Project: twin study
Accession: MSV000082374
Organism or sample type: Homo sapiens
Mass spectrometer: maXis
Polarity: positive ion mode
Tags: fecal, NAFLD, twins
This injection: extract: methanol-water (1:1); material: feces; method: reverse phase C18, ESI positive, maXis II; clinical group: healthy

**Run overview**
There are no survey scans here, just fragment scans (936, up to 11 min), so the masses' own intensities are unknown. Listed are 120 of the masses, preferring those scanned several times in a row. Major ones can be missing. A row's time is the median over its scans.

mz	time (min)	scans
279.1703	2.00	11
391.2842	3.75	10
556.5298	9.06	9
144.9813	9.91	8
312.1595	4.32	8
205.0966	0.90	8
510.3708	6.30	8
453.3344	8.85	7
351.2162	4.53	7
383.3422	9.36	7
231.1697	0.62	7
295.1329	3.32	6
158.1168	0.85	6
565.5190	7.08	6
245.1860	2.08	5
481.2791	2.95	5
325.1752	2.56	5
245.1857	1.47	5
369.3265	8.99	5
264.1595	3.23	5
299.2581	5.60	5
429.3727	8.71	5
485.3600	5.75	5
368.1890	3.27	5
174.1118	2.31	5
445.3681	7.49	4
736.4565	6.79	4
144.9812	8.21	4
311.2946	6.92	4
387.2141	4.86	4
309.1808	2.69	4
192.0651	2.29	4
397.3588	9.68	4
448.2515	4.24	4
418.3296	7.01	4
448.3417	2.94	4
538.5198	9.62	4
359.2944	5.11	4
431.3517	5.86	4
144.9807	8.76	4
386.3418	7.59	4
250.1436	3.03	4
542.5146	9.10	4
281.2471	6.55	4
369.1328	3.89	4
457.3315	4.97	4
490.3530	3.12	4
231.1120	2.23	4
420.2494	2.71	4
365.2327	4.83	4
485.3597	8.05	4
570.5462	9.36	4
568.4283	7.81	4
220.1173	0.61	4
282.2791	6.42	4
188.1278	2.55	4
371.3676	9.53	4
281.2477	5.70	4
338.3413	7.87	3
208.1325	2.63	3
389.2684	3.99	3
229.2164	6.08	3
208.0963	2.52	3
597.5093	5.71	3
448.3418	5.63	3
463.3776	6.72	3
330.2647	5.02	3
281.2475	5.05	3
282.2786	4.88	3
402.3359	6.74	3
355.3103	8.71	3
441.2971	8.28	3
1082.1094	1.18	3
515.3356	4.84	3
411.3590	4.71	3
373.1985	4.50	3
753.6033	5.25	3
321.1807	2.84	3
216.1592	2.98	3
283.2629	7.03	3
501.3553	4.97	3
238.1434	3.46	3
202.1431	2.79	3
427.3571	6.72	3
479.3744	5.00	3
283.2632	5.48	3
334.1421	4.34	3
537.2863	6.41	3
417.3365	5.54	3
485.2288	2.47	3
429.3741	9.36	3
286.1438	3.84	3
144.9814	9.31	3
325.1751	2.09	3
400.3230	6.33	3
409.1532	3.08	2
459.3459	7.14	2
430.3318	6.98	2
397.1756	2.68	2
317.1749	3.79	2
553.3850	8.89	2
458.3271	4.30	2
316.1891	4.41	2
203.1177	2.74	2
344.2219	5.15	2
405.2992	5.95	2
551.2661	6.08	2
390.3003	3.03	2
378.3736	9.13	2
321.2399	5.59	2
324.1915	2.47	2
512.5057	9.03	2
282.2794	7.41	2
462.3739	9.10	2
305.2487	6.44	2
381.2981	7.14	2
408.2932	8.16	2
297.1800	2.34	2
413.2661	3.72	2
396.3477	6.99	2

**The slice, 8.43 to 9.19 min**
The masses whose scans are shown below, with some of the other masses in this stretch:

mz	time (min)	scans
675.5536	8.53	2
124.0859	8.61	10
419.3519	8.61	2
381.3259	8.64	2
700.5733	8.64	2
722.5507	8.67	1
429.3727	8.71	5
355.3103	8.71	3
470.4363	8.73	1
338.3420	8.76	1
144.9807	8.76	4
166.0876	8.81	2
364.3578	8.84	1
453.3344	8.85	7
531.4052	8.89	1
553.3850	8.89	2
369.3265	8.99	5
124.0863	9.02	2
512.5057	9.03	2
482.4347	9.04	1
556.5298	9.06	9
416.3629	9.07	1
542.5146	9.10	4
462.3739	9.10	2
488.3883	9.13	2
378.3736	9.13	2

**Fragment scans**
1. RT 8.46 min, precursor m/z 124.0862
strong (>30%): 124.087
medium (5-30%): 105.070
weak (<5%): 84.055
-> Best ion formula, uncertain: C6H10N3+. A better scan would help confirm this.

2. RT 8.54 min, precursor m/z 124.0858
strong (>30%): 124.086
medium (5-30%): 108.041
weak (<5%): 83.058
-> Best ion formula, uncertain: C6H10N3+. A better scan would help confirm this.

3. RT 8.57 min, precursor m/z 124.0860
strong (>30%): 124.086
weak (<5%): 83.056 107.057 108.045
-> The ion is C6H10N3+. A better scan would help confirm this.

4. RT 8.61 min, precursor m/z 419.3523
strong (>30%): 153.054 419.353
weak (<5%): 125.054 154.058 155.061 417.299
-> Best ion formula, uncertain: C27H47O3+. A better scan would help confirm this. (p = 0.81).
Assigned peaks: 153.054 C8H9O3+; 419.353 C27H47O3+ (precursor)

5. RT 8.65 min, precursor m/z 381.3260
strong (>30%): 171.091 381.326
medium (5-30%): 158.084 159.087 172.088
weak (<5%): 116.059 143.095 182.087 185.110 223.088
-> Best ion formula, uncertain: C26H41N2+. A better scan would help confirm this. (p = 0.73).
Assigned peaks: 158.084 C10H10N2+•; 171.091 C11H11N2+; 381.326 C26H41N2+ (precursor)

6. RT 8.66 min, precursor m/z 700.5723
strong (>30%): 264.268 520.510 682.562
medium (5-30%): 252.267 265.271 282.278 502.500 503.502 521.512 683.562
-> HexCer 18:1;O2/16:0, C40H77NO8, [M+H]+; hexosylceramide by its class-specific fragments.
Assigned peaks: 252.267 C17H34N+; 264.268 C18H34N+; 282.278 C18H36NO+; 502.500 C34H64NO+; 520.510 C34H66NO2+; 682.562 C40H76NO7+

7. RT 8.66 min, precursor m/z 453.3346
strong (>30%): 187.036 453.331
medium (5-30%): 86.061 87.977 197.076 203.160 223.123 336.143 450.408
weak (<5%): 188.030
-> Best ion formula, uncertain: C30H45O3+. A better scan would help confirm this. Some main peaks are unassigned, so the spectrum may be mixed.

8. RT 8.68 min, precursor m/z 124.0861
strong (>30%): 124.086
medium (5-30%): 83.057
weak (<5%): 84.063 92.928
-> The ion is C6H10N3+. A better scan would help confirm this.

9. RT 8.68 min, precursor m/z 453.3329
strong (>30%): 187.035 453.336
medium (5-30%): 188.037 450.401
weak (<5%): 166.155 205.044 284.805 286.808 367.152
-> Best ion formula, uncertain: C30H45O3+. A better scan would help confirm this.

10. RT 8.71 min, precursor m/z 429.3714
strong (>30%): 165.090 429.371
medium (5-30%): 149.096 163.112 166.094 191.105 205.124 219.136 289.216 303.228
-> Best ion formula, uncertain: C29H49O2+. (p = 0.77). Class: Prenol lipids.
Assigned peaks: 149.096 C10H13O+; 163.112 C11H15O+; 165.090 C10H13O2+; 191.105 C12H15O2+; 219.136 C14H19O2+; 289.216 C19H29O2+; 429.371 C29H49O2+ (precursor)

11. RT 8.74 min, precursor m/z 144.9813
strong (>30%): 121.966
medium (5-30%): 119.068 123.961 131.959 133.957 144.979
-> Likely inorganic or metal-containing ion. (p = 0.80)

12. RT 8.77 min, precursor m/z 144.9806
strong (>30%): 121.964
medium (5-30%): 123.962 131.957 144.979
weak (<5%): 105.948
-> Likely inorganic or metal-containing ion. (p = 0.80)

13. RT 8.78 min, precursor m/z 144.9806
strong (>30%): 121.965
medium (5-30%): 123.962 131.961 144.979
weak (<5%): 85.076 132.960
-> Likely inorganic or metal-containing ion. (p = 0.80)

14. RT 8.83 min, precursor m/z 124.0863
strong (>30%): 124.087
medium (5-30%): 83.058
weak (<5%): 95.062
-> The ion is C6H10N3+. A better scan would help confirm this.

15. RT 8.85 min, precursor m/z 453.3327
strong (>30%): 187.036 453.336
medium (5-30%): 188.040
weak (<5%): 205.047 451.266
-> Best ion formula, uncertain: C30H45O3+. A better scan would help confirm this. Some main peaks are unassigned, so the spectrum may be mixed.

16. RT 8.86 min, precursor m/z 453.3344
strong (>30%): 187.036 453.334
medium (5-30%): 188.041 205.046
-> Best ion formula, uncertain: C28H46NaO3+. (p = 0.58).
Assigned peaks: 187.036 C9H8NaO3+; 453.334 C28H46NaO3+ (precursor)
Structure candidates for C28H46O3 [M+Na]+, most likely first: Cc1c(O)cc2c(c1C=O)OC(C)(CCCC(C)CCCC(C)CCCC(C)C)CC2 0.11; Cc1cc(O)c(C=O)c2c1OC(C)(CCCC(C)CCCC(C)CCCC(C)C)CC2 0.10; CC(=O)c1c(O)ccc2c1OC(C)(CCCC(C)CCCC(C)CCCC(C)C)CC2 0.06; CC(=O)c1cc2c(cc1O)OC(C)(CCCC(C)CCCC(C)CCCC(C)C)CC2 0.04; not listed 0.69

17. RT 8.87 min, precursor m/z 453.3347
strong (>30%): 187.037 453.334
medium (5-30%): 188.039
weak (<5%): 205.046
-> Best ion formula, uncertain: C28H46NaO3+. (p = 0.58).
Assigned peaks: 187.037 C9H8NaO3+; 453.334 C28H46NaO3+ (precursor)
Structure candidates for C28H46O3 [M+Na]+, most likely first: Cc1c(O)cc2c(c1C=O)OC(C)(CCCC(C)CCCC(C)CCCC(C)C)CC2 0.11; Cc1cc(O)c(C=O)c2c1OC(C)(CCCC(C)CCCC(C)CCCC(C)C)CC2 0.10; CC(=O)c1c(O)ccc2c1OC(C)(CCCC(C)CCCC(C)CCCC(C)C)CC2 0.06; CC(=O)c1cc2c(cc1O)OC(C)(CCCC(C)CCCC(C)CCCC(C)C)CC2 0.04; not listed 0.69

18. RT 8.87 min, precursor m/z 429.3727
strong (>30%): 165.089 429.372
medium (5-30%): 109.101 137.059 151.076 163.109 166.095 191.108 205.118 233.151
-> The ion is C29H49O2+. A better scan would help confirm this. Some main peaks are unassigned, so the spectrum may be mixed.

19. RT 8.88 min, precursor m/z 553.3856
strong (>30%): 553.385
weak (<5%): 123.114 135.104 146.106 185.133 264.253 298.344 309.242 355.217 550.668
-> The ion is C33H54NaO5+. This ion alone may not settle the call.

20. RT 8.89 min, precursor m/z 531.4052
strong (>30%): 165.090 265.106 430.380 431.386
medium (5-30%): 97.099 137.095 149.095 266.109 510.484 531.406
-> [M+H]+ of C33H54O5. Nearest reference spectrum vitamin e succinate, Cc1c(C)c2c(c(C)c1OC(=O)CCC(=O)O)CCC(C)(CCCC(C)CCCC(C)CCCC(C)C)O2; the fit is partial, so an isomer is as likely. Chain, branch and double-bond positions are not determined.
Assigned peaks: 137.095 C9H13O+; 149.095 C10H13O+; 165.090 C10H13O2+; 265.106 C14H17O5+; 430.380 C29H50O2+•; 431.386 C29H51O2+; 531.406 C33H55O5+ (precursor)

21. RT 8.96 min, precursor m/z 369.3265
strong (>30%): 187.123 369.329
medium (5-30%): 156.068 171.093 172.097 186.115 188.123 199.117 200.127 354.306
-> Ranked ion formulas (unconfirmed): C25H41N2+, score 0.20.

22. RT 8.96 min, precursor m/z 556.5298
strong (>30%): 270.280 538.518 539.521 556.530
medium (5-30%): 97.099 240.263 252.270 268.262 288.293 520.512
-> A weak lead: Cer 34:0;O3, C34H69NO4, [M+H]+. A better scan would help confirm this. (p = 0.54).
Assigned peaks: 268.262 C17H34NO+; 270.280 C17H36NO+; 538.518 C34H68NO3+; 556.530 C34H70NO4+ (precursor)

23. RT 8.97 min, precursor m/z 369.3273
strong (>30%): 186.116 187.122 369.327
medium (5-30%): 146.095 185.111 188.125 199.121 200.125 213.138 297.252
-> Best ion formula, uncertain: C25H41N2+. A better scan would help confirm this. (p = 0.77).
Assigned peaks: 146.095 C10H12N+; 187.122 C12H15N2+; 199.121 C13H15N2+; 213.138 C14H17N2+; 369.327 C25H41N2+ (precursor)

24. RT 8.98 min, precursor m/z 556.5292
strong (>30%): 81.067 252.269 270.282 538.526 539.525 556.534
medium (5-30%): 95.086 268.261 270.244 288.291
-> By mass alone: 95.086 C7H11+.

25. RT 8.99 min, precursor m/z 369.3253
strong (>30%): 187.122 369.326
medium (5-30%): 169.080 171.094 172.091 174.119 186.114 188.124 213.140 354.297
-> Best ion formula, uncertain: C25H41N2+.

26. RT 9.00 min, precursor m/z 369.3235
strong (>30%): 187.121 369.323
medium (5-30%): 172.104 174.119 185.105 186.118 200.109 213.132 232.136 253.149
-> Best ion formula, uncertain: C25H41N2+. A better scan would help confirm this.

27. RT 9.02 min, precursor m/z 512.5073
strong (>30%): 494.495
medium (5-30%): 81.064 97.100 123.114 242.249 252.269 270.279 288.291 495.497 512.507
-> Precursor loses H2O to 494.495. By mass alone: 97.100 C7H13+.

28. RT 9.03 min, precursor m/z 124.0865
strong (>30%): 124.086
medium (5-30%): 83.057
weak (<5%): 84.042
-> The ion is C6H10N3+. A better scan would help confirm this.

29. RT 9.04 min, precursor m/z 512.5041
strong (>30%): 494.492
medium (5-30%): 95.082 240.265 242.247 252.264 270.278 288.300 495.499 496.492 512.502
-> Likely formula C32H65NO3 ([M+H]+, ion C32H66NO3+). (p = 0.94). Class: Sphingolipids.
Assigned peaks: 242.247 C15H32NO+; 270.278 C17H36NO+; 494.492 C32H64NO2+; 512.502 C32H66NO3+ (precursor)

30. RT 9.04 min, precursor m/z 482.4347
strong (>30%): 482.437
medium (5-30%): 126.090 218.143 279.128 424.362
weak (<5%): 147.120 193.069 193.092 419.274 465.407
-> Precursor loses NH3 to 465.407.

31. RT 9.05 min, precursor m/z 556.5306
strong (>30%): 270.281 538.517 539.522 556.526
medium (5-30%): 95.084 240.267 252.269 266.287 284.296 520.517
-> Likely formula C34H69NO4 ([M+H]+, ion C34H70NO4+). (p = 0.78).
Assigned peaks: 95.084 C7H11+; 240.267 C16H34N+; 252.269 C17H34N+; 538.517 C34H68NO3+; 556.526 C34H70NO4+ (precursor)

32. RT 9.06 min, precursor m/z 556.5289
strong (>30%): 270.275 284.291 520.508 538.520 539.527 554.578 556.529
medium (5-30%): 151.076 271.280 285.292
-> The ion is C34H70NO4+.

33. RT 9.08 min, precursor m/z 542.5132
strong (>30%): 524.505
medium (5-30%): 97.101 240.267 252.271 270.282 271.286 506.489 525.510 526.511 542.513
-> Likely formula C33H67NO4 ([M+H]+, ion C33H68NO4+). (p = 0.96). Class: Sphingolipids.
Assigned peaks: 97.101 C7H13+; 240.267 C16H34N+; 506.489 C33H64NO2+; 524.505 C33H66NO3+; 542.513 C33H68NO4+ (precursor)

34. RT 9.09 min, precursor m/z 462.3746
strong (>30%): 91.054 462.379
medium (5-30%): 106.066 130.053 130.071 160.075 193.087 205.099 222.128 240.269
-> By mass alone: 106.066 C7H8N+, 91.054 C7H7+. Possible markers: 91.054 (benzyl or tropylium). Ranked ion formulas (unconfirmed): C32H48NO+, score 0.26.

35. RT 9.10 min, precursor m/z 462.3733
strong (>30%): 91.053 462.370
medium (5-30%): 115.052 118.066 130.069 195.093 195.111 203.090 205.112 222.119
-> By mass alone: 118.066 C8H8N+.

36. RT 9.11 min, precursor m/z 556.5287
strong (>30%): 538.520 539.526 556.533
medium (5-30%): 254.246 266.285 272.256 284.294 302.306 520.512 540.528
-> C34H69NO4, [M+H]+: Cer 34:0;O3 or an isomer (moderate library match). (ceramide).
Assigned peaks: 254.246 C16H32NO+; 266.285 C18H36N+; 272.256 C16H34NO2+; 284.294 C18H38NO+; 302.306 C18H40NO2+; 538.520 C34H68NO3+; 556.533 C34H70NO4+ (precursor)

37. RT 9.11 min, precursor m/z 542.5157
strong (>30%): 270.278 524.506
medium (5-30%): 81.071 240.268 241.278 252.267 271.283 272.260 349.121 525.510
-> The ion is C33H68NO4+. A better scan would help confirm this.

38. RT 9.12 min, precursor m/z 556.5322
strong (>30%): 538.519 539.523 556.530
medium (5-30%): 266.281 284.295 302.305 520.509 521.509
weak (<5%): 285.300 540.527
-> Probably Cer 34:0;O3, C34H69NO4, as [M+H]+. (p = 0.85).
Assigned peaks: 284.295 C18H38NO+; 302.305 C18H40NO2+; 520.509 C34H66NO2+; 538.519 C34H68NO3+; 556.530 C34H70NO4+ (precursor)

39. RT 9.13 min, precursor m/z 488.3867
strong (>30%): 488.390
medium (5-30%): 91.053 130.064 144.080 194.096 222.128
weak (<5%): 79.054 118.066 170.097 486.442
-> By mass alone: 144.080 C10H10N+, 130.064 C9H8N+, 91.053 C7H7+, 79.054 C6H7+. Possible markers: 130.064 (indole methylene), 91.053 (benzyl or tropylium).

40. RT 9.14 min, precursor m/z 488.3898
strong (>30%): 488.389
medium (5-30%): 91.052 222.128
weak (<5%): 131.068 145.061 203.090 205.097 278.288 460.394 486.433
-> Precursor loses CO to 460.394.

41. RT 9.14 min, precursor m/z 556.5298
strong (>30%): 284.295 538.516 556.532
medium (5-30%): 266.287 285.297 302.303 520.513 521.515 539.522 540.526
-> Probably Cer 34:0;O3, C34H69NO4, as [M+H]+. (p = 0.83).
Assigned peaks: 284.295 C18H38NO+; 302.303 C18H40NO2+; 538.516 C34H68NO3+; 556.532 C34H70NO4+ (precursor)

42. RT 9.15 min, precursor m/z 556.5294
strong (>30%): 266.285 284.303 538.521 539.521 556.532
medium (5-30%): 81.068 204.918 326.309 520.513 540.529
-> The ion is C34H70NO4+. A better scan would help confirm this. Some main peaks are unassigned, so the spectrum may be mixed.

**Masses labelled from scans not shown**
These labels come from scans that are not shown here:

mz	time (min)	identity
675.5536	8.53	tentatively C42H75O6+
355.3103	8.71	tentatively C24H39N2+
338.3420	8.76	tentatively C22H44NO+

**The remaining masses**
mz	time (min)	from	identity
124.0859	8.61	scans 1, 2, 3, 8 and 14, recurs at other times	tentatively C6H10N3+ (perhaps background, or a peak's tail)
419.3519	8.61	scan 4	tentatively C27H47O3+
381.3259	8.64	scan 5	tentatively C26H41N2+
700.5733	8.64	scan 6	HexCer 18:1;O2/16:0, C40H77NO8 [M+H]+
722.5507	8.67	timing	probably [M+Na]+ of the molecule that gives 700.5733 (HexCer 18:1;O2/16:0)
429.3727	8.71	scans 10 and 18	tentatively C29H49O2+
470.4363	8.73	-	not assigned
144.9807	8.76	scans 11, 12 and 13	probably an inorganic or metal-containing ion
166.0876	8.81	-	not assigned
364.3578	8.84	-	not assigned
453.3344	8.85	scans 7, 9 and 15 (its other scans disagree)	tentatively C30H45O3+ (the spectrum may be mixed)
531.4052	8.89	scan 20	tentatively vitamin e succinate or an isomer, C33H54O5 [M+H]+
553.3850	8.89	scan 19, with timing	probably [M+Na]+ of the molecule that gives 531.4052 (tentatively vitamin e succinate or an isomer)
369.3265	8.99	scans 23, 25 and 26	tentatively C25H41N2+
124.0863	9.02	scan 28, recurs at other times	probably C6H10N3+ (perhaps background, or a peak's tail)
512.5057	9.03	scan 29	probably C32H65NO3 [M+H]+
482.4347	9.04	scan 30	not assigned
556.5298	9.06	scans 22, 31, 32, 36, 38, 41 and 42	likely Cer 34:0;O3, C34H69NO4 [M+H]+
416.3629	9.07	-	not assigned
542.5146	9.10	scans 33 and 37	probably C33H67NO4 [M+H]+
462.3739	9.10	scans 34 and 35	not assigned
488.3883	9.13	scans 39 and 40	not assigned
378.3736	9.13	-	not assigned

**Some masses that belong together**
- At 8.64 min, 2 masses probably come from one molecule, HexCer 18:1;O2/16:0 (C40H77NO8): 700.5733 [M+H]+ and 722.5507 [M+Na]+.
- At 8.89 min, 2 masses probably come from one molecule, tentatively vitamin e succinate or an isomer (C33H54O5): 531.4052 [M+H]+ and 553.3850 [M+Na]+.